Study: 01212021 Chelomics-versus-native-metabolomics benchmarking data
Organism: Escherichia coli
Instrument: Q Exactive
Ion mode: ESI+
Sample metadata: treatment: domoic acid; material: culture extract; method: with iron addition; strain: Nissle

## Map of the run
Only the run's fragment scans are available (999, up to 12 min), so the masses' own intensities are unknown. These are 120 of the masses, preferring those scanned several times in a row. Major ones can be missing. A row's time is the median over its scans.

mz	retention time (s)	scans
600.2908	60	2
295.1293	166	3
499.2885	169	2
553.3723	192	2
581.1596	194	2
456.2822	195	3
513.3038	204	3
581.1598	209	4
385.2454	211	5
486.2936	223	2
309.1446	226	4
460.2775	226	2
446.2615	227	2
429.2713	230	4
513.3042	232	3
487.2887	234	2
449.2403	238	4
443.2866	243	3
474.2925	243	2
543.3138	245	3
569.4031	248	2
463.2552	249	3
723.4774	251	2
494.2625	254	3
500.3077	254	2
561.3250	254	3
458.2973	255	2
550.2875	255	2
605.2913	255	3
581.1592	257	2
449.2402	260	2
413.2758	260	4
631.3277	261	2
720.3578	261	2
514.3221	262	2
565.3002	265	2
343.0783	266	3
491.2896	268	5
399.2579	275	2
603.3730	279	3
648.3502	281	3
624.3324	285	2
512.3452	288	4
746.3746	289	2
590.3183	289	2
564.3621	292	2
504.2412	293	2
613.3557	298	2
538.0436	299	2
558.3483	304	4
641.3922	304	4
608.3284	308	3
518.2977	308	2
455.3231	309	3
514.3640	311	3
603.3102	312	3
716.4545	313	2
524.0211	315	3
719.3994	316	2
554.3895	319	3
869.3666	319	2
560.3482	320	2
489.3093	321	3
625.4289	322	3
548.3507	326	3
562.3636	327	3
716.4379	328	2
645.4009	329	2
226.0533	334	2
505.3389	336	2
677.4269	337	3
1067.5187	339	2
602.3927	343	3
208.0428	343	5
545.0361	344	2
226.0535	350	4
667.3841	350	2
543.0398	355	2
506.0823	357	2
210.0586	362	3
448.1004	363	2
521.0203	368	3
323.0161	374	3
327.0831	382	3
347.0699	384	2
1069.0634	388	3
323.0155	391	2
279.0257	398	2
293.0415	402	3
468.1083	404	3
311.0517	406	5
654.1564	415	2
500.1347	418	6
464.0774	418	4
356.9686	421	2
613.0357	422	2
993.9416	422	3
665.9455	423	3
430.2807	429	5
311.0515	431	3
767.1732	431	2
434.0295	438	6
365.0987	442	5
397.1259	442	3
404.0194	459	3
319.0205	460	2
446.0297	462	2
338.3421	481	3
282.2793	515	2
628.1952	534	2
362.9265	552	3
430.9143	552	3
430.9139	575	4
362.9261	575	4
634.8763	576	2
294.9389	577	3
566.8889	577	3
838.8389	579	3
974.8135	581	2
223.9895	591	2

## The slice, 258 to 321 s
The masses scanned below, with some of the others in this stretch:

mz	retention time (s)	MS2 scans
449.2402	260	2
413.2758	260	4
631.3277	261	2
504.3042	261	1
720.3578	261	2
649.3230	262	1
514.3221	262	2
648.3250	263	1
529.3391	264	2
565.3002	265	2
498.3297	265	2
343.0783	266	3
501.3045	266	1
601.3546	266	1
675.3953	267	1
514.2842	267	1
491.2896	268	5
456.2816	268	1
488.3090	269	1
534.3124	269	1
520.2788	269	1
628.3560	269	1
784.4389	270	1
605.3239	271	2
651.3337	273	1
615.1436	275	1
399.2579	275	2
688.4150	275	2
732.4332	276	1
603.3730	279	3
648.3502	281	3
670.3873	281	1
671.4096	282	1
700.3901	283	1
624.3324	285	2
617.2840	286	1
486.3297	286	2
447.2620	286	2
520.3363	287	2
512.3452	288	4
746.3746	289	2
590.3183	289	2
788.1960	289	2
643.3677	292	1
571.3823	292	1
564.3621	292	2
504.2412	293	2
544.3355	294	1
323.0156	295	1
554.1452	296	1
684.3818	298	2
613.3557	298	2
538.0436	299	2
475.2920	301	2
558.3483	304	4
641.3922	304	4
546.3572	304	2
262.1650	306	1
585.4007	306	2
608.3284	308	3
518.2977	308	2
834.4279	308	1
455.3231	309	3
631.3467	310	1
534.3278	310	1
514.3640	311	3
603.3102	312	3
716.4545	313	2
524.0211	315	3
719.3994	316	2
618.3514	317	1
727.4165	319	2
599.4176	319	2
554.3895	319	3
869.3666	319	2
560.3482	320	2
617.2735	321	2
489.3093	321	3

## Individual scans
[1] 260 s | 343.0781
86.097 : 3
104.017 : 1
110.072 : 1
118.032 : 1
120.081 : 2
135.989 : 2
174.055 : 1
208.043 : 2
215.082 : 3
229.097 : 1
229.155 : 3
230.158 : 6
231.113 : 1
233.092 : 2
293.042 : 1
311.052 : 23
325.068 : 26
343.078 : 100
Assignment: Ion C14H19N2O4S2+, likely [M+H]+ of C14H18N2O4S2; structure open.
Annotated peaks: m/z 343.078 precursor; m/z 325.068 C14H17N2O3S2+ (loss of H2O); m/z 311.052 C13H15N2O3S2+ (loss of CH4O); m/z 233.092 C12H13N2O3+ (loss of C2H6OS2); m/z 215.082 C12H11N2O2+; m/z 208.043 C10H10NO2S+ (loss of C4H9NO2S); m/z 135.989 C3H6NOS2+; m/z 120.081 C8H10N+; m/z 104.017 C3H6NOS+; m/z 86.097 C5H12N+

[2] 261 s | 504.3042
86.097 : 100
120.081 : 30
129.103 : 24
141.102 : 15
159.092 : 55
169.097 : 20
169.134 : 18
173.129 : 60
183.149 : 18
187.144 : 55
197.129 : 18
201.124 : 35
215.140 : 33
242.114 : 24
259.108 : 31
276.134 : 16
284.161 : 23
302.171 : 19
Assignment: Best ion formula, uncertain: C22H42N5O8+. Another ion of the same compound would help confirm this.
Annotated peaks: m/z 284.161 C13H22N3O4+; m/z 276.134 C14H18N3O3+; m/z 242.114 C10H16N3O4+; m/z 215.140 C10H19N2O3+; m/z 201.124 C9H17N2O3+; m/z 197.129 C10H17N2O2+; m/z 187.144 C9H19N2O2+; m/z 183.149 C10H19N2O+; m/z 173.129 C8H17N2O2+; m/z 169.134 C9H17N2O+; m/z 169.097 C6H11N5O+•; m/z 159.092 C10H11N2+; m/z 141.102 C7H13N2O+; m/z 129.103 C6H13N2O+; m/z 120.081 C8H10N+; m/z 86.097 C5H12N+

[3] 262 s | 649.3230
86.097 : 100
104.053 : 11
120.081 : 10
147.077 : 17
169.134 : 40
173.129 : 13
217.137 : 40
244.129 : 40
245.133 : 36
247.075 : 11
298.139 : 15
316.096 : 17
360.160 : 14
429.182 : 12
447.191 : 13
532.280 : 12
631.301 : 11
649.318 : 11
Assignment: Small ions: 147.077 C5H11N2O3+, 120.081 C8H10N+, 86.097 C5H12N+. Commonly read as 86.097 (leucine or isoleucine immonium), though other structures fit.

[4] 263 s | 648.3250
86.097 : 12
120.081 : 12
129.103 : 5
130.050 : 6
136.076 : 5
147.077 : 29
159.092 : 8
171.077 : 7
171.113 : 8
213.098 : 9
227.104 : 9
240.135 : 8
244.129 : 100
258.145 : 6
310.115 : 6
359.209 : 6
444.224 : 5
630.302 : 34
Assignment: Small ions: 171.077 C7H11N2O3+, 159.092 C10H11N2+, 147.077 C5H11N2O3+, 130.050 C5H8NO3+, 120.081 C8H10N+, 86.097 C5H12N+.

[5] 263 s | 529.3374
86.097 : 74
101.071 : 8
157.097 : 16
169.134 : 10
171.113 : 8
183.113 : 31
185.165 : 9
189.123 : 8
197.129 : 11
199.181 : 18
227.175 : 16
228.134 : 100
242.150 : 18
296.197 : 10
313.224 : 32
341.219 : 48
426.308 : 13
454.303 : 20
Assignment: Small ions: 169.134 C9H17N2O+, 101.071 C4H9N2O+, 86.097 C5H12N+. Commonly read as 86.097 (leucine or isoleucine immonium), though other structures fit.

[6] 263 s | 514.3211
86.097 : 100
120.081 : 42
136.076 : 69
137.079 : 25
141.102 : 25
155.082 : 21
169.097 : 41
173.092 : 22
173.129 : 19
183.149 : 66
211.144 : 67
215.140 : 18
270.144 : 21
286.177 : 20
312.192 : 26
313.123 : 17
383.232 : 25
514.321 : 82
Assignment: Small ions: 173.129 C8H17N2O2+, 173.092 C7H13N2O3+, 155.082 C7H11N2O2+, 120.081 C8H10N+, 86.097 C5H12N+. Commonly read as 120.081 (phenylalanine immonium), 86.097 (leucine or isoleucine immonium), though other structures fit. Formula candidates: C22H45N5NaO7+, score 0.10.

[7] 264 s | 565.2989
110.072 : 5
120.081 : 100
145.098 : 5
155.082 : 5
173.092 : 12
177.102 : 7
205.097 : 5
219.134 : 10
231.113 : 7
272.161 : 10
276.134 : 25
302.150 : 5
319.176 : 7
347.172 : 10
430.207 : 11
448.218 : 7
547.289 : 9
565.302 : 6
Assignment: Best ion formula, uncertain: C26H41N6O8+.
Annotated peaks: m/z 565.302 precursor; m/z 547.289 C26H39N6O7+ (loss of H2O); m/z 430.207 C18H30N4O8+•; m/z 319.176 C15H27O7+; m/z 302.150 C16H20N3O3+; m/z 272.161 C12H22N3O4+; m/z 231.113 C13H15N2O2+; m/z 219.134 C9H19N2O4+; m/z 205.097 C11H13N2O2+; m/z 177.102 C10H13N2O+; m/z 173.092 C7H13N2O3+; m/z 155.082 C7H11N2O2+; m/z 145.098 C6H13N2O2+; m/z 120.081 C8H10N+; m/z 110.072 C5H8N3+

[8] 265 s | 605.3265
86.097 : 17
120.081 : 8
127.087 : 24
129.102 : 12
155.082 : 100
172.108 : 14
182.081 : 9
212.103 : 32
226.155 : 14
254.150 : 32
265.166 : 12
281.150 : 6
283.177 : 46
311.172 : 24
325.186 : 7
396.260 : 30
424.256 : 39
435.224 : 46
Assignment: Ion C29H45N6O8+, likely [M+H]+ of C29H44N6O8; structure open.
Annotated peaks: m/z 435.224 C21H31N4O6+ (loss of C8H14N2O2); m/z 424.256 C20H34N5O5+ (loss of C9H11NO3); m/z 325.186 C14H29O8+; m/z 281.150 C14H21N2O4+; m/z 254.150 C12H20N3O3+; m/z 226.155 C11H20N3O2+; m/z 212.103 C9H14N3O3+; m/z 182.081 C9H12NO3+; m/z 172.108 C7H14N3O2+; m/z 155.082 C7H11N2O2+; m/z 129.102 C6H13N2O+; m/z 127.087 C6H11N2O+; m/z 120.081 C8H10N+; m/z 86.097 C5H12N+

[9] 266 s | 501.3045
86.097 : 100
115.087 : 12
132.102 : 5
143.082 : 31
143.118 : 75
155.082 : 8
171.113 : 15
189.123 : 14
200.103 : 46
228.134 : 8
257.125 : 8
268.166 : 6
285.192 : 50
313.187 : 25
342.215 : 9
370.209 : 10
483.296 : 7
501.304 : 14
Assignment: Best ion formula, uncertain: C22H41N6O7+.
Annotated peaks: m/z 501.304 precursor; m/z 483.296 C22H39N6O6+ (loss of H2O); m/z 370.209 C16H28N5O5+ (loss of C6H13NO2); m/z 342.215 C15H28N5O4+ (loss of C7H13NO3); m/z 313.187 C14H25N4O4+ (loss of C8H16N2O3); m/z 285.192 C13H25N4O3+; m/z 268.166 C13H22N3O3+; m/z 257.125 C10H17N4O4+; m/z 200.103 C8H14N3O3+; m/z 189.123 C8H17N2O3+; m/z 171.113 C8H15N2O2+; m/z 155.082 C7H11N2O2+; m/z 143.118 C7H15N2O+; m/z 143.082 C6H11N2O2+; m/z 132.102 C6H14NO2+; m/z 115.087 C5H11N2O+; m/z 86.097 C5H12N+

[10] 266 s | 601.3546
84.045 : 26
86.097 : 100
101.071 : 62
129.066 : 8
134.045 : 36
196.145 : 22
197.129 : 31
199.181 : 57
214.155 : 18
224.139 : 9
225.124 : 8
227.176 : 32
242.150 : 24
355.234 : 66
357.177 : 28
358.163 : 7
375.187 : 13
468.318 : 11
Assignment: Tentatively CCC(C)C(NC(=O)C(CC(=O)O)NC(=O)C(CCC(N)=O)NC(=O)C(CC(C)C)NC(=O)C(N)CC(C)C)C(=O)O or a related isomer (C27H48N6O9, [M+H]+).
Annotated peaks: m/z 358.163 C15H24N3O7+; m/z 357.177 C15H25N4O6+; m/z 242.150 C11H20N3O3+; m/z 227.176 C12H23N2O2+; m/z 225.124 C11H17N2O3+; m/z 224.139 C11H18N3O2+; m/z 214.155 C10H20N3O2+; m/z 199.181 C11H23N2O+; m/z 197.129 C10H17N2O2+; m/z 196.145 C10H18N3O+; m/z 134.045 C4H8NO4+; m/z 129.066 C5H9N2O2+; m/z 101.071 C4H9N2O+; m/z 86.097 C5H12N+; m/z 84.045 C4H6NO+

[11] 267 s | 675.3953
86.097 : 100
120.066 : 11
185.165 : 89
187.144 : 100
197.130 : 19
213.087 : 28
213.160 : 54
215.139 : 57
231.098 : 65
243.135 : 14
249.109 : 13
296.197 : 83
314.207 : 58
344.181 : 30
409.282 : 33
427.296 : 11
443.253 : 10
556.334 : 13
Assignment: Small ions: 120.066 C4H10NO3+, 86.097 C5H12N+. Commonly read as 86.097 (leucine or isoleucine immonium), though other structures fit.

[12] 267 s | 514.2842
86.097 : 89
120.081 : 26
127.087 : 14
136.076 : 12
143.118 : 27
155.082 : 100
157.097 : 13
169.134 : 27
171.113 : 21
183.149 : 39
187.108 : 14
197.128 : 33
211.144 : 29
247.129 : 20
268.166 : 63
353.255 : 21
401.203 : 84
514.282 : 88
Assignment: Small ions: 120.081 C8H10N+, 86.097 C5H12N+. Commonly read as 120.081 (phenylalanine immonium), 86.097 (leucine or isoleucine immonium), though other structures fit.

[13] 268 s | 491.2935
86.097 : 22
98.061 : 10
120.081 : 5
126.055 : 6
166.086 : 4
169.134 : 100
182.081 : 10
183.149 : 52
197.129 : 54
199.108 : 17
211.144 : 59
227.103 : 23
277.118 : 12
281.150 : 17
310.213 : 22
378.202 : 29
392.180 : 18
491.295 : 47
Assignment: Ion C21H40N5O8+, likely [M+H]+ of C21H39N5O8; structure open. The selected precursor is its M+1 isotope peak.

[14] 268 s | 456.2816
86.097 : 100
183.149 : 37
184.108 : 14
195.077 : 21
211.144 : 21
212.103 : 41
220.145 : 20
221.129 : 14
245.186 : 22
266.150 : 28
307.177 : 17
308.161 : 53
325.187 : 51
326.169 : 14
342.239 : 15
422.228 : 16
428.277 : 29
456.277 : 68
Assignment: Small ions: 86.097 C5H12N+. Commonly read as 86.097 (leucine or isoleucine immonium), though other structures fit.

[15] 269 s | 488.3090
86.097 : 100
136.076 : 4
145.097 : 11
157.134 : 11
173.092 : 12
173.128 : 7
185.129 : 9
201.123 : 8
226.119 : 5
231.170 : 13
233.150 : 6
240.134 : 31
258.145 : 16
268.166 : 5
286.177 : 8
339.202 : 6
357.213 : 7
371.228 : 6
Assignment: Best ion formula, uncertain: C22H42N5O7+. Another ion of the same compound would help confirm this.
Annotated peaks: m/z 357.213 C16H29N4O5+ (loss of C6H13NO2); m/z 286.177 C13H24N3O4+; m/z 268.166 C13H22N3O3+; m/z 258.145 C11H20N3O4+; m/z 240.134 C11H18N3O3+; m/z 233.150 C10H21N2O4+; m/z 231.170 C11H23N2O3+; m/z 226.119 C10H16N3O3+; m/z 201.123 C9H17N2O3+; m/z 185.129 C9H17N2O2+; m/z 173.128 C8H17N2O2+; m/z 173.092 C7H13N2O3+; m/z 157.134 C8H17N2O+; m/z 145.097 C6H13N2O2+; m/z 136.076 C8H10NO+; m/z 86.097 C5H12N+

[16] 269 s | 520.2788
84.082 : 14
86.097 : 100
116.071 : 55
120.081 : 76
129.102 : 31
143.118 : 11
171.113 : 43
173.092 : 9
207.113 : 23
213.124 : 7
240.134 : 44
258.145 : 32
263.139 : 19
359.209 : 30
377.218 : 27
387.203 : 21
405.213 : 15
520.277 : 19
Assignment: Small ions: 173.092 C7H13N2O3+, 143.118 C7H15N2O+, 120.081 C8H10N+, 116.071 C5H10NO2+, 86.097 C5H12N+, 84.082 C5H10N+. Commonly read as 120.081 (phenylalanine immonium), 86.097 (leucine or isoleucine immonium), though other structures fit. Formula candidates: C23H43N3O8P+, score 0.26.

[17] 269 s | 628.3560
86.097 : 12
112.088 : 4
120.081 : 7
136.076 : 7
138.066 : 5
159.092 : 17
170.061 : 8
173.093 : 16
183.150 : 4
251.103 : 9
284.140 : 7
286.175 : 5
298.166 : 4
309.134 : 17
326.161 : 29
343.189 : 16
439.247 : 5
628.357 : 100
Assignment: Small ions: 173.093 C7H13N2O3+, 159.092 C10H11N2+, 138.066 C6H8N3O+, 120.081 C8H10N+, 86.097 C5H12N+. Commonly read as 159.092 (tryptophan immonium), 120.081 (phenylalanine immonium), 86.097 (leucine or isoleucine immonium), though other structures fit. Formula candidates: C29H50N5O10+, score 0.10.

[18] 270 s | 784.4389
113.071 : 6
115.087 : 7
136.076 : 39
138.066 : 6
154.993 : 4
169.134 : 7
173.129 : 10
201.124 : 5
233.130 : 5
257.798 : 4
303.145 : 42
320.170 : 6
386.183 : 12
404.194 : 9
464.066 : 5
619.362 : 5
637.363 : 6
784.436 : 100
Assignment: Small ions: 138.066 C6H8N3O+, 115.087 C5H11N2O+, 113.071 C5H9N2O+.

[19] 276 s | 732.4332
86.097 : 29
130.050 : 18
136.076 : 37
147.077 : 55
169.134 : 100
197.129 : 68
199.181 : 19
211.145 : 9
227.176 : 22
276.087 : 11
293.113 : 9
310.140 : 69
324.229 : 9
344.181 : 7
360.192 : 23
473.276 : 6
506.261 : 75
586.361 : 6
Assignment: Ion C36H58N7O9+, likely [M+H]+ of C36H57N7O9; structure open.
Annotated peaks: m/z 586.361 C31H48N5O6+ (loss of C5H10N2O3); m/z 506.261 C24H36N5O7+; m/z 324.229 C17H30N3O3+; m/z 293.113 C14H17N2O5+; m/z 227.176 C12H23N2O2+; m/z 211.145 C11H19N2O2+; m/z 199.181 C11H23N2O+; m/z 197.129 C10H17N2O2+; m/z 169.134 C9H17N2O+; m/z 147.077 C5H11N2O3+; m/z 136.076 C8H10NO+; m/z 130.050 C5H8NO3+; m/z 86.097 C5H12N+

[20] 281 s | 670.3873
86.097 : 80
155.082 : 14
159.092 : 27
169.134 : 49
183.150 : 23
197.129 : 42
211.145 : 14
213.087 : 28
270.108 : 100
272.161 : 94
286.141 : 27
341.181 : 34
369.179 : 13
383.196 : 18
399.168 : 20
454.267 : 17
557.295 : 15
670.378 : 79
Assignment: Small ions: 159.092 C10H11N2+, 155.082 C7H11N2O2+, 86.097 C5H12N+. Commonly read as 159.092 (tryptophan immonium), 86.097 (leucine or isoleucine immonium), though other structures fit.

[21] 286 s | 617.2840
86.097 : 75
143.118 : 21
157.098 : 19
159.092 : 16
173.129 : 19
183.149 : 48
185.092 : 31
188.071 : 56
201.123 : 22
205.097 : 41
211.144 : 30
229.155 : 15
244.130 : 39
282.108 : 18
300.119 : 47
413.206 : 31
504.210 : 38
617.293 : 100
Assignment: Small ions: 159.092 C10H11N2+, 86.097 C5H12N+. Commonly read as 159.092 (tryptophan immonium), 86.097 (leucine or isoleucine immonium), though other structures fit.

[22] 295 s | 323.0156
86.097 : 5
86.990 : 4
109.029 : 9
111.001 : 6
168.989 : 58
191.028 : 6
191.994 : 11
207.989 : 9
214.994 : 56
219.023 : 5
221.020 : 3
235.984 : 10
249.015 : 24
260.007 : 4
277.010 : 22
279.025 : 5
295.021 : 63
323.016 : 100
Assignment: Ion C13H11N2O4S2+, likely [M+H]+ of C13H10N2O4S2; structure open.
Annotated peaks: m/z 323.016 precursor; m/z 295.021 C12H11N2O3S2+ (loss of CO); m/z 277.010 C12H9N2O2S2+ (loss of CH2O2); m/z 249.015 C11H9N2OS2+ (loss of C2H2O3); m/z 235.984 C10H6NO2S2+ (loss of C3H5NO2); m/z 221.020 C10H9N2S2+ (loss of C3H2O4); m/z 219.023 C10H7N2O2S+ (loss of C3H4O2S); m/z 214.994 C7H7N2O2S2+ (loss of C6H4O2); m/z 207.989 C9H6NOS2+ (loss of C4H5NO3); m/z 191.994 C9H6NS2+ (loss of C4H5NO4); m/z 191.028 C9H7N2OS+ (loss of C4H4O3S); m/z 168.989 C6H5N2S2+ (loss of C7H6O4); m/z 111.001 C4H3N2S+; m/z 109.029 C6H5O2+; m/z 86.990 C3H3OS+

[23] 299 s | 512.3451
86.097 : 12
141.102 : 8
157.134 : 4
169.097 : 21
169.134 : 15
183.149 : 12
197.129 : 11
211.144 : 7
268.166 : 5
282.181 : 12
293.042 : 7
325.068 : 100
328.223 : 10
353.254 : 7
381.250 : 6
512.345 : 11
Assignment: Ion formula C25H46N5O6+; adduct and structure open. A better scan would help confirm this.

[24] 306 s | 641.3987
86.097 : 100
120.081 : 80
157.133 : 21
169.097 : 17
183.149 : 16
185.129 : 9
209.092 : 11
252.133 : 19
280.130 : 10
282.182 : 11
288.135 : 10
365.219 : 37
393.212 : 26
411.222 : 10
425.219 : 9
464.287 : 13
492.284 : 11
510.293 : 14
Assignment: Small ions: 120.081 C8H10N+, 86.097 C5H12N+. Commonly read as 120.081 (phenylalanine immonium), 86.097 (leucine or isoleucine immonium), though other structures fit.

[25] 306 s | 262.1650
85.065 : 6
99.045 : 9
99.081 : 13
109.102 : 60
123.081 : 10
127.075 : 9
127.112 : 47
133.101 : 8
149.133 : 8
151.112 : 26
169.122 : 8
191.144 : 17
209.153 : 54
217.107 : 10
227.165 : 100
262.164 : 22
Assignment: Best ion formula, uncertain: C12H24NO5+. This spectrum alone may not be enough to confirm it. Some main peaks are unassigned, so the spectrum may be mixed.

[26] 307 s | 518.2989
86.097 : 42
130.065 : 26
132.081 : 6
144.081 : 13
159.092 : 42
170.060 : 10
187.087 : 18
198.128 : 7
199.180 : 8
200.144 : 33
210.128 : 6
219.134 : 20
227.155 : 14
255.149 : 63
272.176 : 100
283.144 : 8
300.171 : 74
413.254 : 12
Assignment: Ion C26H40N5O6+, likely [M+H]+ of C26H39N5O6; structure open.
Annotated peaks: m/z 413.254 C20H35N3O6+•; m/z 300.171 C17H22N3O2+; m/z 283.144 C17H19N2O2+; m/z 272.176 C16H22N3O+; m/z 255.149 C16H19N2O+; m/z 227.155 C15H19N2+; m/z 219.134 C9H19N2O4+; m/z 210.128 C15H16N+; m/z 200.144 C14H18N+; m/z 199.180 C11H23N2O+; m/z 198.128 C14H16N+; m/z 187.087 C11H11N2O+; m/z 170.060 C11H8NO+; m/z 159.092 C10H11N2+; m/z 144.081 C10H10N+; m/z 132.081 C9H10N+; m/z 130.065 C9H8N+; m/z 86.097 C5H12N+

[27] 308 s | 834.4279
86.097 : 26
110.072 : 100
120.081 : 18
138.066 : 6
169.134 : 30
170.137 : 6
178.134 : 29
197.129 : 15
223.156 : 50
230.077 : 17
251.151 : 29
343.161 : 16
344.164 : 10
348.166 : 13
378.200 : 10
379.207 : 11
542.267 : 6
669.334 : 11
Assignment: Small ions: 138.066 C6H8N3O+, 120.081 C8H10N+, 110.072 C5H8N3+, 86.097 C5H12N+. Commonly read as 120.081 (phenylalanine immonium), 110.072 (histidine immonium), 86.097 (leucine or isoleucine immonium), though other structures fit.

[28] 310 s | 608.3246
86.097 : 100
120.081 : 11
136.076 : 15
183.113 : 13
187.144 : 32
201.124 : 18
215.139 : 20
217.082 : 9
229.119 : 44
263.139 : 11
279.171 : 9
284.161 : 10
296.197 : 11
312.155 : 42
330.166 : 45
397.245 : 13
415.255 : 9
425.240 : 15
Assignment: Small ions: 120.081 C8H10N+, 86.097 C5H12N+. Commonly read as 86.097 (leucine or isoleucine immonium), though other structures fit.

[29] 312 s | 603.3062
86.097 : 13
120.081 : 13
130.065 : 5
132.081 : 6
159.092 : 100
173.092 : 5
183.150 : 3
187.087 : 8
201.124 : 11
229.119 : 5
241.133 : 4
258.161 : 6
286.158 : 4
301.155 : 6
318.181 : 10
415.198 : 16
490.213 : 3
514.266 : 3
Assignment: Small ions: 173.092 C7H13N2O3+, 159.092 C10H11N2+, 132.081 C9H10N+, 120.081 C8H10N+, 86.097 C5H12N+. Commonly read as 159.092 (tryptophan immonium), though other structures fit.

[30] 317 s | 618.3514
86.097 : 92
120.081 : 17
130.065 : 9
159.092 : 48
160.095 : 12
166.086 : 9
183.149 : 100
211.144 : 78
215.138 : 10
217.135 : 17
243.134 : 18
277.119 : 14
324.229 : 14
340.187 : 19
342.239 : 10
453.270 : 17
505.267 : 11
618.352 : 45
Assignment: Small ions: 159.092 C10H11N2+, 130.065 C9H8N+, 120.081 C8H10N+, 86.097 C5H12N+. Commonly read as 159.092 (tryptophan immonium), 120.081 (phenylalanine immonium), 86.097 (leucine or isoleucine immonium), though other structures fit.

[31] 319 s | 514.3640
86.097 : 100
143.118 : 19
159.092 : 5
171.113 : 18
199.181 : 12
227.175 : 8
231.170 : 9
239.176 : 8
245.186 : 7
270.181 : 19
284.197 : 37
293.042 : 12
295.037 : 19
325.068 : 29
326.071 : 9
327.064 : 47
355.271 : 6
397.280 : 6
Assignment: Small ions: 159.092 C10H11N2+, 86.097 C5H12N+. Commonly read as 86.097 (leucine or isoleucine immonium), though other structures fit.

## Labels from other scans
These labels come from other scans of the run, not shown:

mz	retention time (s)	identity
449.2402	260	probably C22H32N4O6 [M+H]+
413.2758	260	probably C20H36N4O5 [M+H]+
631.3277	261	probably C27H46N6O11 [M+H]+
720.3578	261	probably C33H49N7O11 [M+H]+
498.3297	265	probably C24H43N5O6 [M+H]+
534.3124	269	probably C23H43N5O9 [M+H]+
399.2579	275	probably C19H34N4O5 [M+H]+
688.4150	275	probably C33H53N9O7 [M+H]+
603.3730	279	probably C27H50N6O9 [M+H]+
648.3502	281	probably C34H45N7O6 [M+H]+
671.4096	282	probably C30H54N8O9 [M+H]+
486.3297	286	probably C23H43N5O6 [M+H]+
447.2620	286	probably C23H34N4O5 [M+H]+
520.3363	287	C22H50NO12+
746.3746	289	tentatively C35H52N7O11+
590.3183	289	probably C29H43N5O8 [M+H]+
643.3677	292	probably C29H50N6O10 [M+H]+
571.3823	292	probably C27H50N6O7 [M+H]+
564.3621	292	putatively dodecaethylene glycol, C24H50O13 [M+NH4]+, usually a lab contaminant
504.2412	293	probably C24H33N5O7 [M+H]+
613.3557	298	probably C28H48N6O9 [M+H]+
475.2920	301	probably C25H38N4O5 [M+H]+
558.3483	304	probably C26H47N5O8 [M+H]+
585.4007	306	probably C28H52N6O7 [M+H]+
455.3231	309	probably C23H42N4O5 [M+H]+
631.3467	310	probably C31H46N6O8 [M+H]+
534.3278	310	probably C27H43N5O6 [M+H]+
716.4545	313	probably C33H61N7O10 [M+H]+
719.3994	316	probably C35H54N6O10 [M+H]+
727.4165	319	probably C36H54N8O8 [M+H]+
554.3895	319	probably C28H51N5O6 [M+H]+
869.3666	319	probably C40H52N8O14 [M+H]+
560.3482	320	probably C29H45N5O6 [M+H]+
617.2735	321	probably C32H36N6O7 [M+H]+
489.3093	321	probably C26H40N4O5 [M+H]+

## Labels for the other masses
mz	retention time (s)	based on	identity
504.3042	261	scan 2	tentatively C22H42N5O8+
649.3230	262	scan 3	unknown
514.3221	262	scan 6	unknown
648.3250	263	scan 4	unknown
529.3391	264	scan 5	unknown
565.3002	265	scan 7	tentatively C26H41N6O8+
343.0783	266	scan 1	probably C14H18N2O4S2 [M+H]+
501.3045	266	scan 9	tentatively C22H41N6O7+
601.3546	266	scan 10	tentatively CCC(C)C(NC(=O)C(CC(=O)O)NC(=O)C(CCC(N)=O)NC(=O)C(CC(C)C)NC(=O)C(N)CC(C)C)C(=O)O or an isomer, C27H48N6O9 [M+H]+
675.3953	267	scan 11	unknown
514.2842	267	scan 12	unknown
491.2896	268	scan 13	perhaps an isotope peak of C21H40N5O8+
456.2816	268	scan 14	unknown
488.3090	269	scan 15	tentatively C22H42N5O7+
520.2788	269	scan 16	unknown
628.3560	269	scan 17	unknown
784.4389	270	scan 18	unknown
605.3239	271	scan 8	probably C29H44N6O8 [M+H]+
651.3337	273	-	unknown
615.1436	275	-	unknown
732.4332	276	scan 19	probably C36H57N7O9 [M+H]+
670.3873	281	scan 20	unknown
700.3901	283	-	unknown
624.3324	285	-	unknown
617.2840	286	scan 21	unknown
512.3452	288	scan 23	probably C25H46N5O6+
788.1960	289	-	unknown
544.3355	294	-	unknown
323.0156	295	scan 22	probably C13H10N2O4S2 [M+H]+
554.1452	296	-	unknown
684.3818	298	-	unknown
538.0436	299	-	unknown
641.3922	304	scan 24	unknown
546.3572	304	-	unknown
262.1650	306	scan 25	tentatively C12H24NO5+ (the spectrum may be mixed)
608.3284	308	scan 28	unknown
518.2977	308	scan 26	probably C26H39N5O6 [M+H]+
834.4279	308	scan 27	unknown
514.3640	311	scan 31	unknown
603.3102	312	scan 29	unknown
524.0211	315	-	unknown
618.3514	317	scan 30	unknown
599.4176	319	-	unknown